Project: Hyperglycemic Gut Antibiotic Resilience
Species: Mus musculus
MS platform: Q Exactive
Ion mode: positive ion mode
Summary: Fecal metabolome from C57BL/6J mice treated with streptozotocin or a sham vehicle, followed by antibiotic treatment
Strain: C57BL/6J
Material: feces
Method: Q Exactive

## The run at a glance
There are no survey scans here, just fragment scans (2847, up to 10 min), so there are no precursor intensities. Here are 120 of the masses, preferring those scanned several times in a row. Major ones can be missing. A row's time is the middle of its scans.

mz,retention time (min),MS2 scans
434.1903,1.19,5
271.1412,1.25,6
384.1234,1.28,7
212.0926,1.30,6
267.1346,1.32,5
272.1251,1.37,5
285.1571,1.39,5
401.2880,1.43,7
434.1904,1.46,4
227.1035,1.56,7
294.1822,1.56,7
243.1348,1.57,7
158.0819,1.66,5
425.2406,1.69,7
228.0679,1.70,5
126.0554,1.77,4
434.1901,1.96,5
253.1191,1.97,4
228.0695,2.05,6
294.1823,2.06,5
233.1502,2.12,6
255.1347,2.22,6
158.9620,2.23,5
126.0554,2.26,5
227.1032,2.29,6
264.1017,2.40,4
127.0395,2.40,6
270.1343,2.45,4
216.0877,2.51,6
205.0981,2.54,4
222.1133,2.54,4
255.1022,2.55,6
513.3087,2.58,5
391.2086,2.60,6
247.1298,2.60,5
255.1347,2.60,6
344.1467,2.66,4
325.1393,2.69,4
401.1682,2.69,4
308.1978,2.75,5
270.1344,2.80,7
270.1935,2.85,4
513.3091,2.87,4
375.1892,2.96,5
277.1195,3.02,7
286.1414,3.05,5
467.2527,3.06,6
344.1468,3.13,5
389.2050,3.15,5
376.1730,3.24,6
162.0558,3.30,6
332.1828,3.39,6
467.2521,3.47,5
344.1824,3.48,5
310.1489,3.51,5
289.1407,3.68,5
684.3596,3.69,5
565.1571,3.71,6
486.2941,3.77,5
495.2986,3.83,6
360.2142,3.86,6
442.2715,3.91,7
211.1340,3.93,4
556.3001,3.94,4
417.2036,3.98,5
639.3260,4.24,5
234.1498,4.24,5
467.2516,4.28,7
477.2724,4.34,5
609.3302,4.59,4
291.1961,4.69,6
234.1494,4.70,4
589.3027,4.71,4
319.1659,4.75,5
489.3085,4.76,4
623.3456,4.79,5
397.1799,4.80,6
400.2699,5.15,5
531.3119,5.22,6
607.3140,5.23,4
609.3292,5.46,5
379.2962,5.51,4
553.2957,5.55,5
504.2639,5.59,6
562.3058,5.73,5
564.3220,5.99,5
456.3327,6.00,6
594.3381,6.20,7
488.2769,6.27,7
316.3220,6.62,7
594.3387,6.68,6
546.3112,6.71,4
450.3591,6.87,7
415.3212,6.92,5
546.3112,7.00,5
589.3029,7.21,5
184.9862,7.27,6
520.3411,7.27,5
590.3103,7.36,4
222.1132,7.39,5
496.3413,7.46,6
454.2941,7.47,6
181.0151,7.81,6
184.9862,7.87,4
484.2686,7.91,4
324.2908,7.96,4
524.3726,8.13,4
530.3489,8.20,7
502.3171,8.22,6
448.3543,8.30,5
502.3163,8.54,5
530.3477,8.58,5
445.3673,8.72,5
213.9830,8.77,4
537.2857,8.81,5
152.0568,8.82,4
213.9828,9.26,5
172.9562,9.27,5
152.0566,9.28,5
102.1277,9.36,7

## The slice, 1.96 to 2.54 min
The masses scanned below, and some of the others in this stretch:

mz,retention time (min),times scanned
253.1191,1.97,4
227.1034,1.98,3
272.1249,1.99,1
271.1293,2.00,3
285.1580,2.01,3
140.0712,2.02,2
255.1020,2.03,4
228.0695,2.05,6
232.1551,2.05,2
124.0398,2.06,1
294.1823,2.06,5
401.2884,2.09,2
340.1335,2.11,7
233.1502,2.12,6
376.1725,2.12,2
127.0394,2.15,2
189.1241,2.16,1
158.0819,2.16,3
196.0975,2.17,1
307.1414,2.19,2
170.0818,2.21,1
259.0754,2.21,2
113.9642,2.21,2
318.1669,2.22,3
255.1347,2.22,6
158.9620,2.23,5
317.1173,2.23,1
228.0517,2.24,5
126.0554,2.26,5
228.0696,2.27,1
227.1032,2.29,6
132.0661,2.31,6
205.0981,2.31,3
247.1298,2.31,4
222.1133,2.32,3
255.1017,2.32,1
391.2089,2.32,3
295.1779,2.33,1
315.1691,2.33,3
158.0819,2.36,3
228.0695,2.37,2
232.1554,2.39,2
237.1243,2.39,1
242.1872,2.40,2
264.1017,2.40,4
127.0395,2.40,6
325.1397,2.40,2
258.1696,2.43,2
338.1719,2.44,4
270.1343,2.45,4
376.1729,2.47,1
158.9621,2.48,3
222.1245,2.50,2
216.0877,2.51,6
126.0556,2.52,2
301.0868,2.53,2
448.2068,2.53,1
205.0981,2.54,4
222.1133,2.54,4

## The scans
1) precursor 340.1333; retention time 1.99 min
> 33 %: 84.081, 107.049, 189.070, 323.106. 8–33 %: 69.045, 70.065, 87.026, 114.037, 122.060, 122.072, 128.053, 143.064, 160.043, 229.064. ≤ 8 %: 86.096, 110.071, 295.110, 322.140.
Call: Tentatively CC1(C)SC(CNC(=O)C(N)c2ccc(O)cc2)NC1C(=O)O (C15H21N3O4S, [M+H]+). Confidence 0.66. Likely class: Carboxylic acids and derivatives.
Possible structures for C15H21N3O4S [M+H]+ (probability): CC1(C)SC(CNC(=O)C(N)c2ccc(O)cc2)NC1C(=O)O 66%; something else 34%
Assigned peaks: 323.106: C15H19N2O4S+; 229.064: C9H13N2O3S+; 189.070: C7H13N2O2S+; 160.043: C6H10NO2S+; 143.064: C6H11N2S+; 128.053: C6H10NS+; 122.072: C6H8N3+; 122.060: C7H8NO+; 114.037: C5H8NS+; 110.071: C5H8N3+; 107.049: C7H7O+; 87.026: C4H7S+; 86.096: C5H12N+; 84.081: C5H10N+; 70.065: C4H8N+; 69.045: C3H5N2+

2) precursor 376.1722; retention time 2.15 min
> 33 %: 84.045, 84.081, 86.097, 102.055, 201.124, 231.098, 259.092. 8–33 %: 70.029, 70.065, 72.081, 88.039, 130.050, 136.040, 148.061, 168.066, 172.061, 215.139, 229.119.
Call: Ion C15H26N3O8+, likely [M+H]+ of C15H25N3O8; structure open. Confidence 0.81.
Possible structures for C15H25N3O8 [M+H]+ (probability): Glu-Glu-Val, CC(C)C(NC(=O)C(CCC(=O)O)NC(=O)C(N)CCC(=O)O)C(=O)O 9%; Val-Glu-Glu, CC(C)C(N)C(=O)NC(CCC(=O)O)C(=O)NC(CCC(=O)O)C(=O)O 8%; Leu-Asp-Glu, CC(C)CC(N)C(=O)NC(CC(=O)O)C(=O)NC(CCC(=O)O)C(=O)O 6%; Glu-Asp-Leu, CC(C)CC(NC(=O)C(CC(=O)O)NC(=O)C(N)CCC(=O)O)C(=O)O 6%; Glu-Val-Glu, CC(C)C(NC(=O)C(N)CCC(=O)O)C(=O)NC(CCC(=O)O)C(=O)O 5%; something else 66%
Assigned peaks: 259.092: C10H15N2O6+; 231.098: C9H15N2O5+; 229.119: C10H17N2O4+; 215.139: C10H19N2O3+; 201.124: C9H17N2O3+; 172.061: C7H10NO4+; 168.066: C8H10NO3+; 148.061: C5H10NO4+; 136.040: C7H6NO2+; 130.050: C5H8NO3+; 102.055: C4H8NO2+; 88.039: C3H6NO2+; 86.097: C5H12N+; 84.081: C5H10N+; 84.045: C4H6NO+; 72.081: C4H10N+; 70.065: C4H8N+; 70.029: C3H4NO+

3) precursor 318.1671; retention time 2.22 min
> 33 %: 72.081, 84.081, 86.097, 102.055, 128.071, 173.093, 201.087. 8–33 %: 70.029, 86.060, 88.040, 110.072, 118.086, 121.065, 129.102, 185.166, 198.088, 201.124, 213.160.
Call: Ion C13H24N3O6+, likely [M+H]+ of C13H23N3O6; structure open. Confidence 0.79.
Possible structures for C13H23N3O6 [M+H]+ (probability): Ala-Glu-Val, CC(N)C(=O)NC(CCC(=O)O)C(=O)NC(C(=O)O)C(C)C 14%; Glu-Ala-Val, CC(NC(=O)C(N)CCC(=O)O)C(=O)NC(C(=O)O)C(C)C 5%; Val-Glu-Ala, CC(NC(=O)C(CCC(=O)O)NC(=O)C(N)C(C)C)C(=O)O 5%; CCCC(NC(=O)C(CCC(=O)O)NC(=O)C(C)N)C(=O)O (in silico) 3%; something else 73%
Assigned peaks: 213.160: C11H21N2O2+; 201.124: C9H17N2O3+; 201.087: C8H13N2O4+; 198.088: C8H12N3O3+; 185.166: C10H21N2O+; 173.093: C7H13N2O3+; 129.102: C6H13N2O+; 128.071: C6H10NO2+; 121.065: C8H9O+; 118.086: C5H12NO2+; 110.072: C5H8N3+; 102.055: C4H8NO2+; 88.040: C3H6NO2+; 86.097: C5H12N+; 86.060: C4H8NO+; 84.081: C5H10N+; 72.081: C4H10N+; 70.029: C3H4NO+

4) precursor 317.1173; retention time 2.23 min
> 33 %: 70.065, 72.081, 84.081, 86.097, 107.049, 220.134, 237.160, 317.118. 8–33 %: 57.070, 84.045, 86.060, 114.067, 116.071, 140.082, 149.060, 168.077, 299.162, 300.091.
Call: Ion C13H21N2O5S+, likely [M+H]+ of C13H20N2O5S; structure open. Confidence 0.82.
Possible structures for C13H20N2O5S [M+H]+ (probability): NCCCCNC(=O)CCc1ccc(OS(=O)(=O)O)cc1 (in silico) 19%; something else 81%
Assigned peaks: 317.118: precursor; 300.091: C13H18NO5S+; 237.160: C13H21N2O2+; 220.134: C13H18NO2+; 149.060: C9H9O2+; 116.071: C5H10NO2+; 107.049: C7H7O+; 86.097: C5H12N+; 86.060: C4H8NO+; 84.081: C5H10N+; 84.045: C4H6NO+; 72.081: C4H10N+; 70.065: C4H8N+; 57.070: C4H9+

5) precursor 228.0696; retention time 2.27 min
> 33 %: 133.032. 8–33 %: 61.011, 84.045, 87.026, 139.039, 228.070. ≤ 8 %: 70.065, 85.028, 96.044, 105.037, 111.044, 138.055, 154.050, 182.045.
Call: Best ion formula, uncertain: C10H14NO3S+. Confidence 0.83.
Assigned peaks: 228.070: precursor; 154.050: C7H8NO3+; 139.039: C7H7O3+; 138.055: C7H8NO2+; 133.032: C5H9O2S+; 105.037: C4H9OS+; 96.044: C5H6NO+; 87.026: C4H7S+; 85.028: C4H5O2+; 84.045: C4H6NO+; 70.065: C4H8N+; 61.011: C2H5S+

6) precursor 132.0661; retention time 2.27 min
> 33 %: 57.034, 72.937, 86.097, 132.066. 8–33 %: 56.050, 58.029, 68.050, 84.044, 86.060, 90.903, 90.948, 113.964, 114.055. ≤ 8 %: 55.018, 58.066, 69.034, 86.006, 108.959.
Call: Ion C5H10NO3+, likely [M+H]+ of C5H9NO3; structure open.

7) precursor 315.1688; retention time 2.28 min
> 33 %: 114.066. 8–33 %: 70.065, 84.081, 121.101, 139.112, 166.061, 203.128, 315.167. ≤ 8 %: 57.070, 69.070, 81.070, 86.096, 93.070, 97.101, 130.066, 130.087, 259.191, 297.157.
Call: Fragments with one fitting formula: 121.101 C9H13+, 93.070 C7H9+, 84.081 C5H10N+, 70.065 C4H8N+, 69.070 C5H9+. Candidate ion formulas, none certain: C13H23N4O5+, score 0.31.

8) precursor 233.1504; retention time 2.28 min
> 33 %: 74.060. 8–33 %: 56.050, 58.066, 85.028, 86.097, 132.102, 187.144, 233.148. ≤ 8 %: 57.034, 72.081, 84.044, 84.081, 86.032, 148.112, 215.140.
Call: Ion C10H21N2O4+, likely [M+H]+ of C10H20N2O4; structure open. Confidence 0.97. Likely class: Carboxylic acids and derivatives.
Assigned peaks: 233.148: precursor; 215.140: C10H19N2O3+; 187.144: C9H19N2O2+; 132.102: C6H14NO2+; 86.097: C5H12N+; 85.028: C4H5O2+; 84.081: C5H10N+; 84.044: C4H6NO+; 74.060: C3H8NO+; 58.066: C3H8N+; 56.050: C3H6N+

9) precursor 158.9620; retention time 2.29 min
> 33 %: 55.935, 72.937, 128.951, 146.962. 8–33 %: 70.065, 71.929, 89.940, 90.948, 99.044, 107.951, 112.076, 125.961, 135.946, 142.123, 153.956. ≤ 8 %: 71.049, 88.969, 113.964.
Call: Likely salt cluster ion. Confidence 0.80.

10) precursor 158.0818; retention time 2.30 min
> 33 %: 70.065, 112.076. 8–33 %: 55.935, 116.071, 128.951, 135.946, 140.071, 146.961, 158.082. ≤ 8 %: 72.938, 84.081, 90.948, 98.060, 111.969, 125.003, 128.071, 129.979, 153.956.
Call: [M+H]+ of C7H11NO3, probably N-acetylproline, CC(=O)N1CCCC1C(=O)O. Confidence 0.83. Likely class: Carboxylic acids and derivatives.
Possible structures for C7H11NO3 [M+H]+ (probability): N-acetylproline, CC(=O)N1CCCC1C(=O)O 83%; something else 17%
Assigned peaks: 158.082: precursor; 140.071: C7H10NO2+; 128.071: C6H10NO2+; 116.071: C5H10NO2+; 112.076: C6H10NO+; 98.060: C5H8NO+; 84.081: C5H10N+; 70.065: C4H8N+ pyrrolinium (proline/pyrrolidine immonium)

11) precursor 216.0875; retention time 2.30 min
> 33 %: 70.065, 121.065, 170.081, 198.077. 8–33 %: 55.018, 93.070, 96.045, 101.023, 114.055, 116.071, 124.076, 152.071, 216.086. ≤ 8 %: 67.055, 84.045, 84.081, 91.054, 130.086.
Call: [M+H]+ of C9H13NO5, probably Succinyl-L-proline, O=C(O)CCC(=O)N1CCCC1C(=O)O. Confidence 0.84. Likely class: Carboxylic acids and derivatives.
Possible structures for C9H13NO5 [M+H]+ (probability): Succinyl-L-proline, O=C(O)CCC(=O)N1CCCC1C(=O)O 84%; something else 16%
Assigned peaks: 216.086: precursor; 198.077: C9H12NO4+; 170.081: C8H12NO3+; 152.071: C8H10NO2+; 124.076: C7H10NO+; 121.065: C8H9O+; 116.071: C5H10NO2+; 114.055: C5H8NO2+; 101.023: C4H5O3+; 96.045: C5H6NO+; 93.070: C7H9+; 91.054: C7H7+; 84.045: C4H6NO+; 70.065: C4H8N+ pyrrolinium (proline/pyrrolidine immonium); 55.018: C3H3O+

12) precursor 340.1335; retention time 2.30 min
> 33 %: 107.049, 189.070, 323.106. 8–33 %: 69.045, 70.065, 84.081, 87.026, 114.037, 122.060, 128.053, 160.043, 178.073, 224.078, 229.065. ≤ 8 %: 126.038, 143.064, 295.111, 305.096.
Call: Tentatively CC1(C)SC(CNC(=O)C(N)c2ccc(O)cc2)NC1C(=O)O (C15H21N3O4S, [M+H]+). Confidence 0.66. Likely class: Carboxylic acids and derivatives.
Possible structures for C15H21N3O4S [M+H]+ (probability): CC1(C)SC(CNC(=O)C(N)c2ccc(O)cc2)NC1C(=O)O 66%; something else 34%
Assigned peaks: 323.106: C15H19N2O4S+; 305.096: C15H17N2O3S+; 295.111: C14H19N2O3S+; 229.065: C9H13N2O3S+; 189.070: C7H13N2O2S+; 160.043: C6H10NO2S+; 143.064: C6H11N2S+; 128.053: C6H10NS+; 126.038: C6H8NS+; 122.060: C7H8NO+; 114.037: C5H8NS+; 107.049: C7H7O+; 87.026: C4H7S+; 84.081: C5H10N+; 70.065: C4H8N+; 69.045: C3H5N2+

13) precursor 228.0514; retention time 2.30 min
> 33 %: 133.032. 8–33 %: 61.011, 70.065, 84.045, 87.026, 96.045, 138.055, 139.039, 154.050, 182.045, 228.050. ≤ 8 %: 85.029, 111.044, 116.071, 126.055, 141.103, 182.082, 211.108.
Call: Best ion formula, uncertain: C9H10NO6+. A better scan would help confirm this. Much of the strong signal is not assigned to this ion.

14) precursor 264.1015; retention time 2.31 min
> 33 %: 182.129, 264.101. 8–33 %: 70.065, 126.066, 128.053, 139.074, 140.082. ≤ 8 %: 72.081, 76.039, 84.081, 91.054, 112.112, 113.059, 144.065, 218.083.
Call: Fragments with one fitting formula: 140.082 C6H10N3O+, 91.054 C7H7+, 84.081 C5H10N+, 70.065 C4H8N+. Candidate ion formulas, none certain: C9H18N3O4S+, score 0.19.

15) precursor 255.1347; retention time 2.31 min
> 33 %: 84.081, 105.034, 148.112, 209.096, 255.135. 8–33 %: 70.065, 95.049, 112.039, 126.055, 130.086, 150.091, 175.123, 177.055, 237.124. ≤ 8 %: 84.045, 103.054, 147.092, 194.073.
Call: Ion C12H19N2O4+, likely [M+H]+ of C12H18N2O4; structure open. Confidence 0.75.
Assigned peaks: 255.135: precursor; 237.124: C12H17N2O3+; 177.055: C10H9O3+; 175.123: C11H15N2+; 150.091: C9H12NO+; 148.112: C10H14N+; 147.092: C9H11N2+; 130.086: C6H12NO2+; 126.055: C6H8NO2+; 112.039: C5H6NO2+; 105.034: C7H5O+; 103.054: C8H7+; 95.049: C6H7O+; 84.081: C5H10N+; 84.045: C4H6NO+; 70.065: C4H8N+

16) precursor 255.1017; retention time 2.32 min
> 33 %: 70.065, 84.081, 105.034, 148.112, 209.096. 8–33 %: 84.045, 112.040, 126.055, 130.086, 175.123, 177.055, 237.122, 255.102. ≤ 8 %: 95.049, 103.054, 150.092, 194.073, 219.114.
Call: Neutral losses: CH2O2 to 209.096, C6H6 to 177.055. Fragments with one fitting formula: 148.112 C10H14N+, 103.054 C8H7+, 84.081 C5H10N+, 84.045 C4H6NO+, 70.065 C4H8N+. Candidate ion formulas, none certain: C8H19N2O5S+, score 0.12.

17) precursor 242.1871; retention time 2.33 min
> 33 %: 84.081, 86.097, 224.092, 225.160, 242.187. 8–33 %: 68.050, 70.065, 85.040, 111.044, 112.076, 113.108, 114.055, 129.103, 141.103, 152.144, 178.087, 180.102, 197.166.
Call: Best ion formula, uncertain: C12H24N3O2+. Confidence 0.65.
Possible structures for C12H23N3O2 [M+H]+ (probability): 3-(4-aminobutyl)-6-(2-methylpropyl)piperazine-2,5-dione, CC(C)CC1NC(=O)C(CCCCN)NC1=O 10%; something else 90%
Assigned peaks: 242.187: precursor; 225.160: C12H21N2O2+; 197.166: C11H21N2O+; 152.144: C10H18N+; 141.103: C7H13N2O+; 129.103: C6H13N2O+; 114.055: C5H8NO2+; 113.108: C6H13N2+; 112.076: C6H10NO+; 111.044: C6H7O2+; 86.097: C5H12N+; 85.040: C3H5N2O+; 84.081: C5H10N+; 70.065: C4H8N+; 68.050: C4H6N+

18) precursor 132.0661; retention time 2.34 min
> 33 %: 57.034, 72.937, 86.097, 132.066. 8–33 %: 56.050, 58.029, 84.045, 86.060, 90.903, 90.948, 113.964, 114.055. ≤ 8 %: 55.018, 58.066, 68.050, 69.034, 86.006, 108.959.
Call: Ion C5H10NO3+, likely [M+H]+ of C5H9NO3; structure open.

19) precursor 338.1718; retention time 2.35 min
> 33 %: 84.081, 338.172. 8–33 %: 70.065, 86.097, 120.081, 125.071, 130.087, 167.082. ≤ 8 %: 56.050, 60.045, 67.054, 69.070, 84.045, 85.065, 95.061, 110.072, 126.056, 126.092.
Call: Best ion formula, uncertain: C16H24N3O5+. Confidence 0.72.
Assigned peaks: 338.172: precursor; 167.082: C8H11N2O2+; 130.087: C6H12NO2+; 126.092: C7H12NO+; 126.056: C6H8NO2+; 125.071: C6H9N2O+; 120.081: C8H10N+; 95.061: C5H7N2+; 86.097: C5H12N+; 85.065: C5H9O+; 84.081: C5H10N+; 70.065: C4H8N+; 69.070: C5H9+; 67.054: C5H7+; 60.045: C2H6NO+

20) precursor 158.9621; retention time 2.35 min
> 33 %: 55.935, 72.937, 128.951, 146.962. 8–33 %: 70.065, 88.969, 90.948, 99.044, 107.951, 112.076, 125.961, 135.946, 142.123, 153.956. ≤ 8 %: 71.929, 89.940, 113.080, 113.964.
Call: Likely salt cluster ion. Confidence 0.80.

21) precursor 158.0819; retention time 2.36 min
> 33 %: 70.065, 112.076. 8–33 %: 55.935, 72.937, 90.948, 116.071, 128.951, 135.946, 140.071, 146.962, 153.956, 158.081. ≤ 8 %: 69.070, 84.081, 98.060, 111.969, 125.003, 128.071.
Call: [M+H]+ of C7H11NO3, probably N-acetylproline, CC(=O)N1CCCC1C(=O)O. Confidence 0.83. Likely class: Carboxylic acids and derivatives.
Possible structures for C7H11NO3 [M+H]+ (probability): N-acetylproline, CC(=O)N1CCCC1C(=O)O 83%; something else 17%
Assigned peaks: 158.081: precursor; 140.071: C7H10NO2+; 128.071: C6H10NO2+; 116.071: C5H10NO2+; 112.076: C6H10NO+; 98.060: C5H8NO+; 84.081: C5H10N+; 70.065: C4H8N+ pyrrolinium (proline/pyrrolidine immonium); 69.070: C5H9+

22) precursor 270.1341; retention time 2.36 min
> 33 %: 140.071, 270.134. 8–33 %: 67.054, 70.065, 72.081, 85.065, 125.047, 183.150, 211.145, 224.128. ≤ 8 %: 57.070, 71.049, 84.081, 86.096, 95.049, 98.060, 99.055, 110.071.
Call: Ion C13H20NO5+, likely [M+H]+ of C13H19NO5; structure open. A better scan would help confirm this. Confidence 0.87.
Assigned peaks: 270.134: precursor; 224.128: C12H18NO3+; 140.071: C7H10NO2+; 125.047: C6H7NO2+•; 98.060: C5H8NO+; 95.049: C6H7O+; 86.096: C5H12N+; 85.065: C5H9O+; 84.081: C5H10N+; 72.081: C4H10N+; 71.049: C4H7O+; 70.065: C4H8N+; 67.054: C5H7+; 57.070: C4H9+

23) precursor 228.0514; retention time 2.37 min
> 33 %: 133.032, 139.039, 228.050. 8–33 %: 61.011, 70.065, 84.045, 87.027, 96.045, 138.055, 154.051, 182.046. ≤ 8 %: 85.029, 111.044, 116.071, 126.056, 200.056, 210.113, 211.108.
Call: The ion is C9H10NO6+. A better scan would help confirm this.

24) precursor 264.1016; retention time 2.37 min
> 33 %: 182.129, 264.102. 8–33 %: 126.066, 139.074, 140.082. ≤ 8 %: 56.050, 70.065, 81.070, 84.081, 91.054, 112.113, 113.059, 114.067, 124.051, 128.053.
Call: Fragments with one fitting formula: 140.082 C6H10N3O+, 112.113 C7H14N+, 81.070 C6H9+, 70.065 C4H8N+. Candidate ion formulas, none certain: C9H18N3O4S+, score 0.29.

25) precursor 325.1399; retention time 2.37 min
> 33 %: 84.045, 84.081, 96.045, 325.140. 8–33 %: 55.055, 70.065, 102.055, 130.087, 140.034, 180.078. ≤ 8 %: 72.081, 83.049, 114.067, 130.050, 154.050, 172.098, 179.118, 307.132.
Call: Candidate ion formulas, none certain: C15H21N2O6+, score 0.65. If right, neutral C15H20N2O6, [M+H]+. If C15H21N2O6+: peaks explained: 179.118 C10H15N2O+, 172.098 C8H14NO3+, 154.050 C7H8NO3+, 140.034 C6H6NO3+, 130.087 C6H12NO2+, 130.050 C5H8NO3+, 102.055 C4H8NO2+, 96.045 C5H6NO+, 84.081 C5H10N+, 84.045 C4H6NO+, 83.049 C5H7O+, 72.081 C4H10N+, 70.065 C4H8N+, 55.055 C4H7+.

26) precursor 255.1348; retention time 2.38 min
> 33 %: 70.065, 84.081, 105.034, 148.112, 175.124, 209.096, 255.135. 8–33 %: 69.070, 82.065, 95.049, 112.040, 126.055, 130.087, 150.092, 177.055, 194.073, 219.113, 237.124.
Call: Ion C12H19N2O4+, likely [M+H]+ of C12H18N2O4; structure open. Confidence 0.75.
Assigned peaks: 255.135: precursor; 237.124: C12H17N2O3+; 219.113: C12H15N2O2+; 177.055: C10H9O3+; 175.124: C11H15N2+; 150.092: C9H12NO+; 148.112: C10H14N+; 130.087: C6H12NO2+; 126.055: C6H8NO2+; 112.040: C5H6NO2+; 105.034: C7H5O+; 95.049: C6H7O+; 84.081: C5H10N+; 82.065: C5H8N+; 70.065: C4H8N+; 69.070: C5H9+

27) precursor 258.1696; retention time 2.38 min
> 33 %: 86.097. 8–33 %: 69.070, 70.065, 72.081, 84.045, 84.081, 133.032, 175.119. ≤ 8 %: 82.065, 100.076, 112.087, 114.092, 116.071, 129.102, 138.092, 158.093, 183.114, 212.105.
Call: Fragments with one fitting formula: 138.092 C8H12NO+, 116.071 C5H10NO2+, 114.092 C6H12NO+, 86.097 C5H12N+, 84.081 C5H10N+, 84.045 C4H6NO+, 72.081 C4H10N+, 70.065 C4H8N+, 69.070 C5H9+. Candidate ion formulas, none certain: C13H24NO4+, score 0.16.

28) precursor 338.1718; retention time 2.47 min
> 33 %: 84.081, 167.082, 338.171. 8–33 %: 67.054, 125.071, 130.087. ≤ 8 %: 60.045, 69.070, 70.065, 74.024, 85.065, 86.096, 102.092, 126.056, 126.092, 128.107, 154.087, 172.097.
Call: Best ion formula, uncertain: C16H24N3O5+. Confidence 0.72.
Assigned peaks: 338.171: precursor; 172.097: C8H14NO3+; 167.082: C8H11N2O2+; 130.087: C6H12NO2+; 126.092: C7H12NO+; 125.071: C6H9N2O+; 86.096: C5H12N+; 85.065: C5H9O+; 84.081: C5H10N+; 70.065: C4H8N+; 67.054: C5H7+; 60.045: C2H6NO+

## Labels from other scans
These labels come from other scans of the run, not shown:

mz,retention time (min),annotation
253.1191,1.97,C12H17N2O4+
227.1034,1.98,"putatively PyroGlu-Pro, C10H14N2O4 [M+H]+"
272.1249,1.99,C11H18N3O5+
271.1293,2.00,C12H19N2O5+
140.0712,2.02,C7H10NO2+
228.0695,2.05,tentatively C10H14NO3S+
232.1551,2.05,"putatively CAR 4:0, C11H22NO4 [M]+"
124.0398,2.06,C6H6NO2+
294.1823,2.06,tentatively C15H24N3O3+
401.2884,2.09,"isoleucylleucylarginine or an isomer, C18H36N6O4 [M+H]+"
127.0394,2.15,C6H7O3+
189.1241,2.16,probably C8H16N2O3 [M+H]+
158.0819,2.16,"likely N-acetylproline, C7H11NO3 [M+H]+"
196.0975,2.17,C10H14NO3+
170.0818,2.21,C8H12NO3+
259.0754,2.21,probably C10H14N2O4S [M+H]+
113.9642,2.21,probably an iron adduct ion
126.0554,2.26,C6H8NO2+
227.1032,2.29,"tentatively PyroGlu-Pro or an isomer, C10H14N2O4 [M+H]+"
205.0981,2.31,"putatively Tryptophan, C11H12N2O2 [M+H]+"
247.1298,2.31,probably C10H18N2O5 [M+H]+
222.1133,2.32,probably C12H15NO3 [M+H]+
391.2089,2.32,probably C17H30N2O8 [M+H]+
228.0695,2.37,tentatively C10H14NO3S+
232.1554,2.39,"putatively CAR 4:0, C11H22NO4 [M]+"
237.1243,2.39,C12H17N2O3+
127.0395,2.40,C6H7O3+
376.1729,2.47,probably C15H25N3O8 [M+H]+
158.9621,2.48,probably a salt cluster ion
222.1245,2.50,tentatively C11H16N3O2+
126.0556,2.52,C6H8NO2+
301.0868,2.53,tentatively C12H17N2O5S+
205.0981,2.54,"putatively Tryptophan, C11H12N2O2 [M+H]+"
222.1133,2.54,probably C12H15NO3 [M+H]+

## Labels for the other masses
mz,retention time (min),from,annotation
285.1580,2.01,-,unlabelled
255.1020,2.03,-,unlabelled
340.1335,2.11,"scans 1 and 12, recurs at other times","tentatively CC1(C)SC(CNC(=O)C(N)c2ccc(O)cc2)NC1C(=O)O, C15H21N3O4S [M+H]+ (perhaps background, or a peak's tail)"
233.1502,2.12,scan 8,probably C10H20N2O4 [M+H]+
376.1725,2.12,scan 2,probably C15H25N3O8 [M+H]+
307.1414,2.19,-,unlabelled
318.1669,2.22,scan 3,probably C13H23N3O6 [M+H]+
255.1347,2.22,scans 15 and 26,probably C12H18N2O4 [M+H]+
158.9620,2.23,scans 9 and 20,probably a salt cluster ion
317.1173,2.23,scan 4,probably C13H20N2O5S [M+H]+
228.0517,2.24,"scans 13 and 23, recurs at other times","tentatively C9H10NO6+ (the spectrum may be mixed) (perhaps background, or a peak's tail)"
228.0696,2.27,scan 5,tentatively C10H14NO3S+
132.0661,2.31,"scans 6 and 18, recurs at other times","probably C5H9NO3 [M+H]+ (perhaps background, or a peak's tail)"
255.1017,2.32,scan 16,unlabelled
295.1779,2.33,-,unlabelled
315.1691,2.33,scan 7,unlabelled
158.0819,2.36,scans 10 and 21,"likely N-acetylproline, C7H11NO3 [M+H]+"
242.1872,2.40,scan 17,tentatively C12H24N3O2+
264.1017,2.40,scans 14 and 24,unlabelled
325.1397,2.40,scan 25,unlabelled
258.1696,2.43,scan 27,unlabelled
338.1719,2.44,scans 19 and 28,tentatively C16H24N3O5+
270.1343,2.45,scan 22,probably C13H19NO5 [M+H]+
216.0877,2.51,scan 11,"likely Succinyl-L-proline, C9H13NO5 [M+H]+"
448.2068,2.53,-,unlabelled